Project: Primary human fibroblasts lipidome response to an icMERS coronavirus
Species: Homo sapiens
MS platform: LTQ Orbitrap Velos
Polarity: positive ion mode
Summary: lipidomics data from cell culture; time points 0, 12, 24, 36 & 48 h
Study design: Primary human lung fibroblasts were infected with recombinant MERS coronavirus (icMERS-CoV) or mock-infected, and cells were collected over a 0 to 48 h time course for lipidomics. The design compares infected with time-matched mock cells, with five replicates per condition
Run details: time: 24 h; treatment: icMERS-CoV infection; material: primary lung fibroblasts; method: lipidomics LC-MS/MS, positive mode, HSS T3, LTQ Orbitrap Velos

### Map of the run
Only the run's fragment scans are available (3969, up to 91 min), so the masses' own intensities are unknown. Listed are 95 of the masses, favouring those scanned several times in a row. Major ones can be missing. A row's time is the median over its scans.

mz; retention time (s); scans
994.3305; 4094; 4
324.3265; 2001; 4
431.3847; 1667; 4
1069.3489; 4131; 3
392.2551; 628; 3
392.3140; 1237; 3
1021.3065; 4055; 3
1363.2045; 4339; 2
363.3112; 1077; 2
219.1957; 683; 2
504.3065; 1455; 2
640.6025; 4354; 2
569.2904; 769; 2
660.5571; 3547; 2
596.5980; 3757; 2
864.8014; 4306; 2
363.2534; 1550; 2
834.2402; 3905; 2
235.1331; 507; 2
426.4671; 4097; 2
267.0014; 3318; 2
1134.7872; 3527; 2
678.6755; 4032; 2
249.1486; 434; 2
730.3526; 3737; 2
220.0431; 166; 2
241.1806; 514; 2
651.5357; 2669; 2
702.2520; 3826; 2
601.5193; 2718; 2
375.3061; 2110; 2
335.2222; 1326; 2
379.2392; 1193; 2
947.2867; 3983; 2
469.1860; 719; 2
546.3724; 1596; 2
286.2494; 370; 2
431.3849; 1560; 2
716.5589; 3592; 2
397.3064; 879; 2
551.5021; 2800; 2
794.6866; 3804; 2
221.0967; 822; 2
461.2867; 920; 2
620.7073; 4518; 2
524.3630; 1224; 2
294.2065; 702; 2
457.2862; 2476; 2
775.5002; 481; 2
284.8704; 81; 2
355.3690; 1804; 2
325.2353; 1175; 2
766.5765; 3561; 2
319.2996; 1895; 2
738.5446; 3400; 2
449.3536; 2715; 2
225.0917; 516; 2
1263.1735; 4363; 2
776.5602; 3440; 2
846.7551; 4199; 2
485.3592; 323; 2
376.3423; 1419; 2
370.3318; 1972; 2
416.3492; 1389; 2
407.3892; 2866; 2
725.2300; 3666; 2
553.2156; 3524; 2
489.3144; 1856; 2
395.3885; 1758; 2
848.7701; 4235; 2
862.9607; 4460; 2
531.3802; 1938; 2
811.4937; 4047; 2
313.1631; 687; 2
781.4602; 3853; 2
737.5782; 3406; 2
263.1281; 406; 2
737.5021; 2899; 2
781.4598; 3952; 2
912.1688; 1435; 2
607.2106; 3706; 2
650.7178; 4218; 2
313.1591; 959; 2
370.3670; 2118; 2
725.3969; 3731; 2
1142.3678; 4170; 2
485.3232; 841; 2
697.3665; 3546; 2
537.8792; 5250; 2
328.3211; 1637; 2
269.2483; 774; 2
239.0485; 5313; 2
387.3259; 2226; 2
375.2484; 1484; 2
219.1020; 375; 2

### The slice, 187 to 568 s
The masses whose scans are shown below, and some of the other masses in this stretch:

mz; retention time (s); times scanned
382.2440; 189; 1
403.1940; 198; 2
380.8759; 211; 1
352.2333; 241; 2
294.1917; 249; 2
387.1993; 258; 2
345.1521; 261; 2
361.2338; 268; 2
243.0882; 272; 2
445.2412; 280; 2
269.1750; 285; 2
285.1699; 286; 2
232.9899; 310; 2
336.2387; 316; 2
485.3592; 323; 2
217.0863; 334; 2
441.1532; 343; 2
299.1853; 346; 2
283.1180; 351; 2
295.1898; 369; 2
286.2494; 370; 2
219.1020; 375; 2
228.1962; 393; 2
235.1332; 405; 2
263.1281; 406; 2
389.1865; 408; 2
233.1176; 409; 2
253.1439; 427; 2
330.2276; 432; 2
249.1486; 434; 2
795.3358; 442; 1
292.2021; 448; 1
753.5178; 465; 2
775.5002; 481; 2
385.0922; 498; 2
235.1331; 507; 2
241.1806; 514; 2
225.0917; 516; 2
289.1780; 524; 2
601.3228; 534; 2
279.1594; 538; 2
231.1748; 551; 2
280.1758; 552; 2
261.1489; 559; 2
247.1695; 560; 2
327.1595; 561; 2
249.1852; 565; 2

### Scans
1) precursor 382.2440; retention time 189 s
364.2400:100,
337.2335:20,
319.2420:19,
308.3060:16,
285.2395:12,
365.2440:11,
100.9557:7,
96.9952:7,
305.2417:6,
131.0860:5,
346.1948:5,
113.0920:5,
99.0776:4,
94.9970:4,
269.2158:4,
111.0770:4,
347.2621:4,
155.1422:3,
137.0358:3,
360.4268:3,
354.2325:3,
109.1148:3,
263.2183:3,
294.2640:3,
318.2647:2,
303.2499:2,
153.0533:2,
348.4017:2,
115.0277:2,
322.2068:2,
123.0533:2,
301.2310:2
Tentative composition C17H36NO8+. This ion alone may not settle the call. Much of the strong signal is not assigned to this ion.

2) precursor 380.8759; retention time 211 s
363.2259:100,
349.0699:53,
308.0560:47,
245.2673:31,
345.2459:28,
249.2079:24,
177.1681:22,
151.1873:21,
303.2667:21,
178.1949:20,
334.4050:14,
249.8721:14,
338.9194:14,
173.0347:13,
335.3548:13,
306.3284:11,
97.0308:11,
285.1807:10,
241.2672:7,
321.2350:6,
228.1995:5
Likely inorganic or metal-containing ion. A better scan would help confirm this.

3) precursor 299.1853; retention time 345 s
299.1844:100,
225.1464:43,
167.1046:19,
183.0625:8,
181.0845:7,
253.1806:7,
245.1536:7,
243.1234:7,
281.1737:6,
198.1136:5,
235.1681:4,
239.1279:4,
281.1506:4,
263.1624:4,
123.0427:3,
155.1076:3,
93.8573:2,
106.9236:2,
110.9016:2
Mass differences fit H2O to 281.1737, CH2O2 to 253.1806, 3 H2O to 245.1536, C4H8 to 243.1234. No confident formula. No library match.

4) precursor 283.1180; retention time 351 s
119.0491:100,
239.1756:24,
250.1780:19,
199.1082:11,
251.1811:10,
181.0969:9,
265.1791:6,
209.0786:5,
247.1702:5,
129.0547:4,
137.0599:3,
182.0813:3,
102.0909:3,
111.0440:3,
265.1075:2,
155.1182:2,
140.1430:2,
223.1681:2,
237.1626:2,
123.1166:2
Ion C14H19O6+, likely [M+H]+ of C14H18O6; structure open.

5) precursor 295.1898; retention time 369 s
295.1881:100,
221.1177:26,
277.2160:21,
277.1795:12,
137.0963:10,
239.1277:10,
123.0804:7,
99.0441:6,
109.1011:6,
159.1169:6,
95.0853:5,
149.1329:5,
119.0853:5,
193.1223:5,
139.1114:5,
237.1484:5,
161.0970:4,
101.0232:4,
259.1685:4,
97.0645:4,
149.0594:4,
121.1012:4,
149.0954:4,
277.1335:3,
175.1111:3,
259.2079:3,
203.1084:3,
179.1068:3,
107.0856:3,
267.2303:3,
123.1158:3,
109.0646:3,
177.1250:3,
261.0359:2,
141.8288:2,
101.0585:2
Mass differences fit H2O to 277.1795, 2 H2O to 259.1685, C4H8 to 239.1277, C6H10O4 to 149.1329. Fragments with one fitting formula: 159.1169 C12H15+, 137.0963 C9H13O+, 109.1011 C8H13+, 99.0441 C5H7O2+, 95.0853 C7H11+. No confident formula. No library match.

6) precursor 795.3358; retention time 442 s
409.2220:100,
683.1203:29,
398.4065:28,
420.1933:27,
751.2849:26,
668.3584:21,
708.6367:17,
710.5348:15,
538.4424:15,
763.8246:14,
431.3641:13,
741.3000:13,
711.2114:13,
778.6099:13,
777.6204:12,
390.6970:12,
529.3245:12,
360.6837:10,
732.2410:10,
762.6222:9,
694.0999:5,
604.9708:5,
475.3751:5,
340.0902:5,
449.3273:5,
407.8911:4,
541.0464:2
Tentative composition C44H52NaO12+. Much of the strong signal is not assigned to this ion.

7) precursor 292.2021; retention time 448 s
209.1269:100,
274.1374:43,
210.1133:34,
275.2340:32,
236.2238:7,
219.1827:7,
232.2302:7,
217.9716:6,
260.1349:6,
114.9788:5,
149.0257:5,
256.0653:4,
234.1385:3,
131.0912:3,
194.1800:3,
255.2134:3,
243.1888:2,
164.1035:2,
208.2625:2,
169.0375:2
Tentative composition C16H26N3O2+. This ion alone may not settle the call.

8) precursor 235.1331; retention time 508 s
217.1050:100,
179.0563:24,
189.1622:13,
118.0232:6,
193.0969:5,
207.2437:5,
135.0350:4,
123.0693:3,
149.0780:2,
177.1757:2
The ion is C14H19O3+. A better scan would help confirm this. Much of the strong signal is not assigned to this ion.

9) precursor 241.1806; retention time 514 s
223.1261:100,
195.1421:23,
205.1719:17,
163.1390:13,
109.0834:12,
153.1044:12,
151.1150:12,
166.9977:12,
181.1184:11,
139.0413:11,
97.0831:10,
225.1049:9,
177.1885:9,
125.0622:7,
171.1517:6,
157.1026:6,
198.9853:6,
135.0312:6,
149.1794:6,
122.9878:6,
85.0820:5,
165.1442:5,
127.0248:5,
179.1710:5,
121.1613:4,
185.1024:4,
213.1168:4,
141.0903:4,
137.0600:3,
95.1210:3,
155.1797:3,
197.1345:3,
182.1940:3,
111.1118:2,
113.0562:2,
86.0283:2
The ion is C14H25O3+. A better scan would help confirm this. Much of the strong signal is not assigned to this ion.

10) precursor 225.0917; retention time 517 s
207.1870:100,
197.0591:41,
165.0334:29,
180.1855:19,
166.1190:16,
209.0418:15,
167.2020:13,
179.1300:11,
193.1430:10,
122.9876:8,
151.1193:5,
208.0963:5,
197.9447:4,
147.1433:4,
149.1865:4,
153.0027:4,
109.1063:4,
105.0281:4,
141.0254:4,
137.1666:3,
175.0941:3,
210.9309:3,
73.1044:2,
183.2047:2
The ion is C15H13O2+. A better scan would help confirm this. Much of the strong signal is not assigned to this ion.

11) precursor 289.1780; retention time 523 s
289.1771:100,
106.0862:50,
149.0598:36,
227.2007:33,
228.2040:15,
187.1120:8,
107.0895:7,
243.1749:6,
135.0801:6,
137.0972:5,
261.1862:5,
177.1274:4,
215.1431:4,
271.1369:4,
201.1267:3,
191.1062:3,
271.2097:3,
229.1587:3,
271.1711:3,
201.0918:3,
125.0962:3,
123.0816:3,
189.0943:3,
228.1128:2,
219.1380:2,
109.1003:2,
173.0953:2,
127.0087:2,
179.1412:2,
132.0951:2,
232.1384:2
Fragments with one fitting formula: 125.0962 C8H13O+. No confident formula. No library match.

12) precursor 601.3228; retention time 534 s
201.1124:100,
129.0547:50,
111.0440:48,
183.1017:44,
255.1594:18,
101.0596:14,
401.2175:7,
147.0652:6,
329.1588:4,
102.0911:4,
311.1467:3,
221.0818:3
[M+H]+ of C30H48O12, probably (AA-BD)3 cyclic, O=C1CCCCC(=O)OCCCCOC(=O)CCCCC(=O)OCCCCOC(=O)CCCCC(=O)OCCCCO1. Class: Carboxylic acids and derivatives.
Structure candidates for C30H48O12 [M+H]+, most likely first: (AA-BD)3 cyclic, O=C1CCCCC(=O)OCCCCOC(=O)CCCCC(=O)OCCCCOC(=O)CCCCC(=O)OCCCCO1 81%; something else 19%

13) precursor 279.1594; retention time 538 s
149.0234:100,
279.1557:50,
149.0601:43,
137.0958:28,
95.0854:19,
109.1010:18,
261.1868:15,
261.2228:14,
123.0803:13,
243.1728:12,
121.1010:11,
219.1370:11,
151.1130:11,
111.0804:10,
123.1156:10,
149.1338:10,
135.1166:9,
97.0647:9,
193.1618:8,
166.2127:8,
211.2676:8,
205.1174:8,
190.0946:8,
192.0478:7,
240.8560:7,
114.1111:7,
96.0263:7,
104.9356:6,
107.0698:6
Assigned product ions: 149.0601 C9H9O2+, 149.0234 C8H5O3+, 137.0958 C9H13O+, 123.0803 C8H11O+, 109.1010 C8H13+, 95.0854 C7H11+. Ion C16H23O4+, likely [M+H]+ of C16H22O4; structure open.
Structure candidates for C16H22O4 [M+H]+, most likely first: Dibutyl phthalate, CCCCOC(=O)c1ccccc1C(=O)OCCCC 7%; Octyl hydrogen phthalate, CCCCCCCCOC(=O)c1ccccc1C(=O)O 3%; something else 90%

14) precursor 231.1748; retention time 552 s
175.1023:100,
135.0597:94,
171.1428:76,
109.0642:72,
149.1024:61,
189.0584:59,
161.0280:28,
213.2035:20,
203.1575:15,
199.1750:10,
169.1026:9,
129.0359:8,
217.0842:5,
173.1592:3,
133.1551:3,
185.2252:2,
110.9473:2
The ion is C16H23O+. A better scan would help confirm this. Much of the strong signal is not assigned to this ion.

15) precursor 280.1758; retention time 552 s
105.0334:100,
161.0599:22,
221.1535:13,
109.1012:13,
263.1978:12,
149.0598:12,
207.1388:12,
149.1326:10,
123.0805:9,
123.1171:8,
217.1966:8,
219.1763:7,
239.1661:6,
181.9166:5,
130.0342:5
Tentative formulas, best first: C12H26NO6+ 0.39. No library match.

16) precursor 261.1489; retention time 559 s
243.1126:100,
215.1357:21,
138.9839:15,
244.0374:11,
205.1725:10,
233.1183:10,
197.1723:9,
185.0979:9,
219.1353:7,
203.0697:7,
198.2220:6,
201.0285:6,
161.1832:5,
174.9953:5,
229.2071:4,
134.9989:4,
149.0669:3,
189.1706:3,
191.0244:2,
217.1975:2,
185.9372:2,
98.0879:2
The ion is C16H21O3+. A better scan would help confirm this. Much of the strong signal is not assigned to this ion.

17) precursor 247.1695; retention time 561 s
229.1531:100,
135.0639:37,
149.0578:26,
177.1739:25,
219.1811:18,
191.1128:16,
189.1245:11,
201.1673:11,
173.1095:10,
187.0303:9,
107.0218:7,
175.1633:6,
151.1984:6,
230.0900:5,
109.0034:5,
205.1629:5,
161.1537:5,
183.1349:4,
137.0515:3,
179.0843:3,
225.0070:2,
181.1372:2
The ion is C16H23O2+. A better scan would help confirm this. Much of the strong signal is not assigned to this ion.

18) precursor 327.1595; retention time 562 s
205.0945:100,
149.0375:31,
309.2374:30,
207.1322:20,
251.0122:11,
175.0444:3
The ion is C20H23O4+. A better scan would help confirm this. Much of the strong signal is not assigned to this ion.

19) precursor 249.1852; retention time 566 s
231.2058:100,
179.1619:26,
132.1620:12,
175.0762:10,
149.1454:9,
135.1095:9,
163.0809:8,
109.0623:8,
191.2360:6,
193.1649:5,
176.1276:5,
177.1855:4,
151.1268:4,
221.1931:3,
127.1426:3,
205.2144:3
The ion is C16H25O2+. A better scan would help confirm this. Much of the strong signal is not assigned to this ion.

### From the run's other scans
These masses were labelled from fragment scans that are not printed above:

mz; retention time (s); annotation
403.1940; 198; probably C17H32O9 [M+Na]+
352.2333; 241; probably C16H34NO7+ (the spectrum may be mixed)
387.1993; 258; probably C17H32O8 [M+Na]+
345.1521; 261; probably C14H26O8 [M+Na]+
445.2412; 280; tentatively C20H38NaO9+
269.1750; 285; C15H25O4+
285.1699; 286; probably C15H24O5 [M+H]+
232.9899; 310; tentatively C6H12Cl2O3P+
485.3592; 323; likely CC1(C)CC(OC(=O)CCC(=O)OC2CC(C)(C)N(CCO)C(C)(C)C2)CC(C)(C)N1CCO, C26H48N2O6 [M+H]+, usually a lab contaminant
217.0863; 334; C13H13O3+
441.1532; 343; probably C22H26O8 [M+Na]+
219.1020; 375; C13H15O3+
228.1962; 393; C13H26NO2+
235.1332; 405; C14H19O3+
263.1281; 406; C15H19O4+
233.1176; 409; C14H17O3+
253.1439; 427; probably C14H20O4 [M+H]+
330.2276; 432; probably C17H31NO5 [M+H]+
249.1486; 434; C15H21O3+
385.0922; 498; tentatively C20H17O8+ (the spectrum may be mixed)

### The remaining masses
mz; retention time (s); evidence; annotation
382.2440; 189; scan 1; tentatively C17H36NO8+ (the spectrum may be mixed)
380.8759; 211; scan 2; probably an inorganic or metal-containing ion
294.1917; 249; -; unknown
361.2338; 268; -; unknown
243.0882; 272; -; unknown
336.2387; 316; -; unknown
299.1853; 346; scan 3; unknown
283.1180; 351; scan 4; probably C14H18O6 [M+H]+
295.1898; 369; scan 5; unknown
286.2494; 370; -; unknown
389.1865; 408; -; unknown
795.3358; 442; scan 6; tentatively C44H52NaO12+ (the spectrum may be mixed)
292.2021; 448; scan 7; tentatively C16H26N3O2+
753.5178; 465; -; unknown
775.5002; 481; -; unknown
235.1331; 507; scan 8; probably C14H19O3+ (the spectrum may be mixed)
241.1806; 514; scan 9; probably C14H25O3+ (the spectrum may be mixed)
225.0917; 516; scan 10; probably C15H13O2+ (the spectrum may be mixed)
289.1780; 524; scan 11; unknown
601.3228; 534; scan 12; likely (AA-BD)3 cyclic, C30H48O12 [M+H]+, usually a lab contaminant
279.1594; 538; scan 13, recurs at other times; probably C16H22O4 [M+H]+ (perhaps background, or a peak's tail)
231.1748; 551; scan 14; probably C16H23O+ (the spectrum may be mixed)
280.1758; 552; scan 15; unknown
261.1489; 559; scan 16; probably C16H21O3+ (the spectrum may be mixed)
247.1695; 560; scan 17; probably C16H23O2+ (the spectrum may be mixed)
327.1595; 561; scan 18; probably C20H23O4+ (the spectrum may be mixed)
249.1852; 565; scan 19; probably C16H25O2+ (the spectrum may be mixed)